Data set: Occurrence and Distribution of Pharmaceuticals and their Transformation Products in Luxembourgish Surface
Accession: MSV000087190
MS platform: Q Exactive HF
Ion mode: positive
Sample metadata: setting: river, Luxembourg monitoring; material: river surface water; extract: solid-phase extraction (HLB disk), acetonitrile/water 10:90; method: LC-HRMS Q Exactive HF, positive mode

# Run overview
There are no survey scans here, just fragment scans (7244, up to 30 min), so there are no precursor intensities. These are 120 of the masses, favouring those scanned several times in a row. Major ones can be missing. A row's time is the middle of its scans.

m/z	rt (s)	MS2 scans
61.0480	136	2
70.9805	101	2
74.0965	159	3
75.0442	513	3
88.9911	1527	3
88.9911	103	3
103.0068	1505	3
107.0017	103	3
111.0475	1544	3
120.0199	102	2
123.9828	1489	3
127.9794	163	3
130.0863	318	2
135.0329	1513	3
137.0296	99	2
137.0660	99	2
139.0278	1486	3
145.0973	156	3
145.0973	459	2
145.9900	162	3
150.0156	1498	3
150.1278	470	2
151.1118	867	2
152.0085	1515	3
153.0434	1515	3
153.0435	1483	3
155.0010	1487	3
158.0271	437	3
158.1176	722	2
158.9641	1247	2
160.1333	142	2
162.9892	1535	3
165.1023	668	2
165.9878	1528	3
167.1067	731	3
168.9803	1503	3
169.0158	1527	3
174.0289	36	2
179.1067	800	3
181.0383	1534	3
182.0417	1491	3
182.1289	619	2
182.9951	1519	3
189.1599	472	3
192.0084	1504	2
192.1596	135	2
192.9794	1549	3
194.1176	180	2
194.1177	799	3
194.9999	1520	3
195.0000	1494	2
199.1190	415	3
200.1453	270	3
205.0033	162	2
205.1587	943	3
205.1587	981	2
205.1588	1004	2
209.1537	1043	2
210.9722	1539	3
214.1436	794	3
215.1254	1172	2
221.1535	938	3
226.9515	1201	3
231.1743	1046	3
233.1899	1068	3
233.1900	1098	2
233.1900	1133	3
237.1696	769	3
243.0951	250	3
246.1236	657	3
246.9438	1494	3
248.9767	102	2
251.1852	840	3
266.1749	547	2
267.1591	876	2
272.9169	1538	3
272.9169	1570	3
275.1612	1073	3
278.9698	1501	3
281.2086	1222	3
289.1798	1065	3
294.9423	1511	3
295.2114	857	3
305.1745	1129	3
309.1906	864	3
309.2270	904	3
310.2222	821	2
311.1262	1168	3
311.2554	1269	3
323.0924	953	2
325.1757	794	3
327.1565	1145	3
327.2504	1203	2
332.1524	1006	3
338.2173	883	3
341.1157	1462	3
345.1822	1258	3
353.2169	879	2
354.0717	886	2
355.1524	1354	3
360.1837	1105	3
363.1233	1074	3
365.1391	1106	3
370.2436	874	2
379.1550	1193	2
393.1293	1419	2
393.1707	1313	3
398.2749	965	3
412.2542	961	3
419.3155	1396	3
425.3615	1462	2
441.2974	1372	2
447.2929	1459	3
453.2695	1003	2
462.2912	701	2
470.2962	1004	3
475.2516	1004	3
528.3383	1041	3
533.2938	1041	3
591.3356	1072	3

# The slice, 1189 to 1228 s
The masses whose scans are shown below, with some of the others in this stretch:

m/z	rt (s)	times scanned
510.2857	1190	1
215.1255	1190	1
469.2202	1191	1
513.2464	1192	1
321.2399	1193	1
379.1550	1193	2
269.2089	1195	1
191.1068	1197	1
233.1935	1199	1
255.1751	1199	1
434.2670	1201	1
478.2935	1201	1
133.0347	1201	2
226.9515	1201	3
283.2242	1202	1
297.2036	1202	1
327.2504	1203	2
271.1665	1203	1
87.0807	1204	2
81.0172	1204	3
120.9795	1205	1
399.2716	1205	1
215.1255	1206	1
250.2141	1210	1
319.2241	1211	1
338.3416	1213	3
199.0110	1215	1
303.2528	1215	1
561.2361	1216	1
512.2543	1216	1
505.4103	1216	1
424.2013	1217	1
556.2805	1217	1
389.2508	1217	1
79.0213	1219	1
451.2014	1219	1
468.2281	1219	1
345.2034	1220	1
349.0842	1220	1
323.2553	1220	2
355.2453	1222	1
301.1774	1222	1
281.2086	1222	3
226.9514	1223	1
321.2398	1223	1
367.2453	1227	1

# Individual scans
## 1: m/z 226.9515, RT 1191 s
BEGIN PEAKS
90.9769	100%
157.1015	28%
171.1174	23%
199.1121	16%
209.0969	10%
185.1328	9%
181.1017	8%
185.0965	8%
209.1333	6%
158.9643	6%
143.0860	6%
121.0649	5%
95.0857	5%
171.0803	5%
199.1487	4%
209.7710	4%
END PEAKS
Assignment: Likely salt cluster ion.

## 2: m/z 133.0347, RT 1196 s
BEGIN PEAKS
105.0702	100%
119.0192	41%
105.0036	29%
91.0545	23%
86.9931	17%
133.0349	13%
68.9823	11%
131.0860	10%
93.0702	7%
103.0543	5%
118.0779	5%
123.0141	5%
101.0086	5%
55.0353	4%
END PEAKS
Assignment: Reads as magnesium adduct ion (MgC3H9O4+).

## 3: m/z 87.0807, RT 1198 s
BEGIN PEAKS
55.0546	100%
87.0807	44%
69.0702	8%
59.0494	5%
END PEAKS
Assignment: C5H11O+; most likely C5H10O as [M+H]+. No structure assigned. Class: Organooxygen compounds.
Peak assignments:
  87.0807 = C5H11O+ precursor
  69.0702 = C5H9+
  59.0494 = C3H7O+
  55.0546 = C4H7+
Structure candidates for C5H10O [M+H]+, most likely first:
  0.06 Pentanal, CCCCC=O
  0.05 2-Pentanone, CCCC(C)=O
  0.05 Isovaleraldehyde, CC(C)CC=O
  0.84 none of these

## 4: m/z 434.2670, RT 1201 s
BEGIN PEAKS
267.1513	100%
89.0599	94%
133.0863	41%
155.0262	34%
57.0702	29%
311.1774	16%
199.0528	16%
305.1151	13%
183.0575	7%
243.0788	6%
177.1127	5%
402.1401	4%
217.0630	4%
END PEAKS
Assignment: C22H41ClNO5+; most likely C22H37ClO5 as [M+NH4]+. No structure assigned. Class: Benzene and substituted derivatives.
Peak assignments:
  305.1151 = C14H22ClO5+
  217.0630 = C10H14ClO3+
  199.0528 = C10H12ClO2+
  183.0575 = C10H12ClO+
  155.0262 = C8H8ClO+
  57.0702 = C4H9+
Structure candidates for C22H37ClO5 [M+NH4]+, most likely first:
  0.22 CC(C)(C)CC(C)(C)c1ccc(OCCOCCOCCOCCO)c(Cl)c1 (in silico)
  0.78 none of these

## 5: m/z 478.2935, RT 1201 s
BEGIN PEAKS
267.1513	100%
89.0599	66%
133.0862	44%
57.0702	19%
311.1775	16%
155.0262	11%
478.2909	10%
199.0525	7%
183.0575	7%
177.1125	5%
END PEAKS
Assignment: C24H45ClNO6+; most likely C24H41ClO6 as [M+NH4]+. No structure assigned.
Peak assignments:
  478.2909 = C24H45ClNO6+ precursor
  199.0525 = C10H12ClO2+
  183.0575 = C10H12ClO+
  155.0262 = C8H8ClO+
  57.0702 = C4H9+
Structure candidates for C24H41ClO6 [M+NH4]+, most likely first:
  0.20 CC(C)(C)CC(C)(C)c1ccc(OCCOCCOCCOCCOCCO)c(Cl)c1 (in silico)
  0.80 none of these

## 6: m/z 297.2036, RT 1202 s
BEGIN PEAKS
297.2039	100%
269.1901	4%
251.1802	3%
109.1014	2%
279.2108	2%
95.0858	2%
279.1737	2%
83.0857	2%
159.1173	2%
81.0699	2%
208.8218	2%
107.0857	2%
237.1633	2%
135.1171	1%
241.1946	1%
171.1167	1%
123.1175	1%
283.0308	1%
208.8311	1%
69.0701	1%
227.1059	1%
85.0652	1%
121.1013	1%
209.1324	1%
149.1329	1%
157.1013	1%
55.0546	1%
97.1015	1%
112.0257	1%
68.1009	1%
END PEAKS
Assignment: Fragments with one fitting formula: 97.1015 C7H13+, 95.0858 C7H11+, 85.0652 C5H9O+, 83.0857 C6H11+, 81.0699 C6H9+, 69.0701 C5H9+, 55.0546 C4H7+.

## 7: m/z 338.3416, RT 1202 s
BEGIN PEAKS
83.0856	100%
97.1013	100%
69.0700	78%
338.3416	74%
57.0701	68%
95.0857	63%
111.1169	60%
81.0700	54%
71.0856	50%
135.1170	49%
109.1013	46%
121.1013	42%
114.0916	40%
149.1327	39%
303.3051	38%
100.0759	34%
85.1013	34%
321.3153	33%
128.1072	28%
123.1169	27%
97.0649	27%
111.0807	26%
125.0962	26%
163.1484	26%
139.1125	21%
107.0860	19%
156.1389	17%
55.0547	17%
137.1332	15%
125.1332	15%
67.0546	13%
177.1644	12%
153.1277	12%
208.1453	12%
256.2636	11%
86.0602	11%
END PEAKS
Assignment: C22H44NO+; most likely C22H43NO as [M+H]+. No structure assigned. Class: Fatty Acyls.
Peak assignments:
  338.3416 = C22H44NO+ precursor
  321.3153 = C22H41O+
  303.3051 = C22H39+
  256.2636 = C16H34NO+
  177.1644 = C13H21+
  163.1484 = C12H19+
  156.1389 = C9H18NO+
  153.1277 = C10H17O+
  149.1327 = C11H17+
  139.1125 = C9H15O+
  137.1332 = C10H17+
  135.1170 = C10H15+
  128.1072 = C7H14NO+
  125.1332 = C9H17+
  125.0962 = C8H13O+
  123.1169 = C9H15+
  121.1013 = C9H13+
  114.0916 = C6H12NO+
  111.1169 = C8H15+
  111.0807 = C7H11O+
  109.1013 = C8H13+
  107.0860 = C8H11+
  100.0759 = C5H10NO+
  97.1013 = C7H13+
  97.0649 = C6H9O+
  95.0857 = C7H11+
  86.0602 = C4H8NO+
  85.1013 = C6H13+
  83.0856 = C6H11+
  81.0700 = C6H9+
  71.0856 = C5H11+
  69.0700 = C5H9+
  67.0546 = C5H7+
  57.0701 = C4H9+
  55.0547 = C4H7+

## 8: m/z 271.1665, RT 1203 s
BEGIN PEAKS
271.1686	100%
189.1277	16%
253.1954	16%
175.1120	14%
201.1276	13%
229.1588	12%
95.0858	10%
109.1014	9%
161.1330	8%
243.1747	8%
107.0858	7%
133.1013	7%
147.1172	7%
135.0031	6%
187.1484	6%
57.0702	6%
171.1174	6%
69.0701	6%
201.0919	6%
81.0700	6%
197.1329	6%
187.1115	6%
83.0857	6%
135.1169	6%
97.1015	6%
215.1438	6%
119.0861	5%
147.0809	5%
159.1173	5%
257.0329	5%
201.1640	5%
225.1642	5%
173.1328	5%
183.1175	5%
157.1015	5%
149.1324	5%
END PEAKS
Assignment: Ion formula probably C16H24NaO2+. This ion alone may not settle the call.
Peak assignments:
  271.1686 = C16H24NaO2+ precursor
  229.1588 = C16H21O+
  215.1438 = C15H19O+
  201.1640 = C15H21+
  201.1276 = C14H17O+
  197.1329 = C15H17+
  189.1277 = C13H17O+
  187.1484 = C14H19+
  187.1115 = C13H15O+
  183.1175 = C14H15+
  175.1120 = C12H15O+
  173.1328 = C13H17+
  171.1174 = C13H15+
  161.1330 = C12H17+
  159.1173 = C12H15+
  157.1015 = C12H13+
  149.1324 = C11H17+
  147.1172 = C11H15+
  147.0809 = C10H11O+
  135.1169 = C10H15+
  133.1013 = C10H13+
  119.0861 = C9H11+
  109.1014 = C8H13+
  107.0858 = C8H11+
  97.1015 = C7H13+
  95.0858 = C7H11+
  83.0857 = C6H11+
  81.0700 = C6H9+
  69.0701 = C5H9+
  57.0702 = C4H9+

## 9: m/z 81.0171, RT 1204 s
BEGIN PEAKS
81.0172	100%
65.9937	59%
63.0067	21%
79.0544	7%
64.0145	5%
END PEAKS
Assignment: Neutral losses: H2O to 63.0067.

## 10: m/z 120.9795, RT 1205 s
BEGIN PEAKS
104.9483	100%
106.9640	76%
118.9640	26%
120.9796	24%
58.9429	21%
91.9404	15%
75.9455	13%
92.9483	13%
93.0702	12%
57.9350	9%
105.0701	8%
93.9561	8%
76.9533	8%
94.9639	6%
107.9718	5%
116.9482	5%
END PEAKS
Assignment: Likely inorganic or metal-containing ion.

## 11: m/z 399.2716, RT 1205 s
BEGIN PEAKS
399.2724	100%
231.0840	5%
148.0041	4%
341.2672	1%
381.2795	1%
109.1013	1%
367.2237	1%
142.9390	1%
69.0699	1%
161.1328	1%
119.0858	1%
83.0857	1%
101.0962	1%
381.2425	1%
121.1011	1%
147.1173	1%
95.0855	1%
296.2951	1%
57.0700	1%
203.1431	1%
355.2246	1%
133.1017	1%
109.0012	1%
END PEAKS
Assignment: Fragments with one fitting formula: 161.1328 C12H17+, 147.1173 C11H15+, 133.1017 C10H13+, 121.1011 C9H13+, 119.0858 C9H11+, 109.1013 C8H13+, 101.0962 C6H13O+, 95.0855 C7H11+, 83.0857 C6H11+, 69.0699 C5H9+, 57.0700 C4H9+.

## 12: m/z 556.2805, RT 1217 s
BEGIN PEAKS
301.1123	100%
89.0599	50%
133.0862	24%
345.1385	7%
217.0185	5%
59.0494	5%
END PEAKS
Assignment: Fragments with one fitting formula: 133.0862 C6H13O3+, 89.0599 C4H9O2+. Commonly read as 133.0862 (polyethylene glycol unit), 89.0599 (polyethylene glycol unit), though other structures fit.

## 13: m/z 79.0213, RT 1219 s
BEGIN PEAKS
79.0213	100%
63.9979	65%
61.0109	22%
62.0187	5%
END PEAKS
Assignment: Dimethyl sulfoxide, C[S+](C)[O-]; C2H6OS, [M+H]+. No standard was run.
Peak assignments:
  79.0213 = C2H7OS+ precursor
  61.0109 = C2H5S+
Structure candidates for C2H6OS [M+H]+, most likely first:
  0.90 Dimethyl sulfoxide, C[S+](C)[O-]
  0.10 none of these

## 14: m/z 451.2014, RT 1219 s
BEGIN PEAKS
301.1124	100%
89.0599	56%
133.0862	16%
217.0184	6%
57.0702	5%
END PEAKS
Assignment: Candidate ion formulas, none certain: C20H37O7P2+ 0.61; C21H31N4O5S+ 0.38. The first would be C20H36O7P2 as [M+H]+. Under C20H37O7P2+: assigned ions: 301.1124 C14H23O3P2+, 217.0184 C8H11O3P2+, 133.0862 C6H13O3+, 89.0599 C4H9O2+, 57.0702 C4H9+.

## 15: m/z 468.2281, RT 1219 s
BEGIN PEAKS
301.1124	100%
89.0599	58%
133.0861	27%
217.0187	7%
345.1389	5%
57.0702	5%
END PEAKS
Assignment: Fragments with one fitting formula: 133.0861 C6H13O3+, 89.0599 C4H9O2+. Commonly read as 133.0861 (polyethylene glycol unit), 89.0599 (polyethylene glycol unit), though other structures fit.

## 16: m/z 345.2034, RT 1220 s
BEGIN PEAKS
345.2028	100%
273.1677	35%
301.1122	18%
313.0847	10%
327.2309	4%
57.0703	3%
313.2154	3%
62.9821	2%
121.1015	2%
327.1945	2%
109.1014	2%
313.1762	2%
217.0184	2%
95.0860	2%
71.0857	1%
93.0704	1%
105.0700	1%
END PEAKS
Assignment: Ion formula probably C19H30NaO4+. This ion alone may not settle the call.

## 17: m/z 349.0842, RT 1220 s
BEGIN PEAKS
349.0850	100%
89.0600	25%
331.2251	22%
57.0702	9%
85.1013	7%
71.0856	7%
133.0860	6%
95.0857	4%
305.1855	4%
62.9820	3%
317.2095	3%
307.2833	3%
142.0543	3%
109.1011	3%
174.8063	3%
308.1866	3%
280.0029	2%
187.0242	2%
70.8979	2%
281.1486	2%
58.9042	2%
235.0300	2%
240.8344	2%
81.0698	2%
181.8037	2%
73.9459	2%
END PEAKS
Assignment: Fragments with one fitting formula: 133.0860 C6H13O3+, 109.1011 C8H13+, 95.0857 C7H11+, 89.0600 C4H9O2+, 85.1013 C6H13+, 81.0698 C6H9+, 71.0856 C5H11+, 57.0702 C4H9+. Commonly read as 133.0860 (polyethylene glycol unit), 89.0600 (polyethylene glycol unit), though other structures fit.

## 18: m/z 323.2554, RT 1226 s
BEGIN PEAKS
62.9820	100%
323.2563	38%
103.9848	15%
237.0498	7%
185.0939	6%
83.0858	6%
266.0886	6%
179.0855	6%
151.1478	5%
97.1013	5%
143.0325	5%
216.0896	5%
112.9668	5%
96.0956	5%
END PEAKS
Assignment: Fragments with one fitting formula: 97.1013 C7H13+, 83.0858 C6H11+.

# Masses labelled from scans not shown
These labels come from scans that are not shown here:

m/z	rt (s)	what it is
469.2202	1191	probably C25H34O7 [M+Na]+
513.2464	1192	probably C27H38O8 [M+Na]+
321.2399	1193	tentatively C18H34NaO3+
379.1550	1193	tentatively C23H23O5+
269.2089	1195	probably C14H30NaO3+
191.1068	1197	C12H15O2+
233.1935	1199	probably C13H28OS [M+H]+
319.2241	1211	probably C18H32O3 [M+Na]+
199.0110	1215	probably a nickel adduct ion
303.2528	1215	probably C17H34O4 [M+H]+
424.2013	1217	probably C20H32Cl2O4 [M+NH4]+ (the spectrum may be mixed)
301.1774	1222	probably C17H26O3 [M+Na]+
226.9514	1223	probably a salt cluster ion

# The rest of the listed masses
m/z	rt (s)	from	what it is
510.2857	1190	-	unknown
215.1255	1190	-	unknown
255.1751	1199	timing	probably [M+Na]+ of the molecule that gives 233.1935 (C13H28OS)
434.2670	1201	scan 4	probably C22H37ClO5 [M+NH4]+
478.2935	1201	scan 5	probably C24H41ClO6 [M+NH4]+
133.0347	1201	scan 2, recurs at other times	probably a magnesium adduct ion (perhaps background, or a peak's tail)
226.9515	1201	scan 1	probably a salt cluster ion
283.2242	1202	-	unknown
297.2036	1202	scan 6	unknown
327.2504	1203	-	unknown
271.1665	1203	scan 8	tentatively C16H24NaO2+
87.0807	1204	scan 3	probably C5H10O [M+H]+
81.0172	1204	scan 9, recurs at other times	unknown (perhaps background, or a peak's tail)
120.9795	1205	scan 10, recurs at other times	probably an inorganic or metal-containing ion (perhaps background, or a peak's tail)
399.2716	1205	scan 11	unknown
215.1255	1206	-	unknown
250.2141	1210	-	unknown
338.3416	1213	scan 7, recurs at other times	probably C22H43NO [M+H]+ (perhaps background, or a peak's tail)
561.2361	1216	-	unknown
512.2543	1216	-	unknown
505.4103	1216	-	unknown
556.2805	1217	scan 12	unknown
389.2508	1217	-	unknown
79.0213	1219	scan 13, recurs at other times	Dimethyl sulfoxide, C2H6OS [M+H]+, usually a lab contaminant (perhaps background, or a peak's tail)
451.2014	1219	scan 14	unknown
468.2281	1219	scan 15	unknown
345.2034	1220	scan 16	tentatively C19H30NaO4+
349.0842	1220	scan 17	unknown
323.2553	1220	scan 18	unknown
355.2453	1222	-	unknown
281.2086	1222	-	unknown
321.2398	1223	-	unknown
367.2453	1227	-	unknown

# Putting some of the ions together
- At 1199 s, 2 masses probably come from one molecule, C13H28OS: 233.1935 [M+H]+ and 255.1751 [M+Na]+.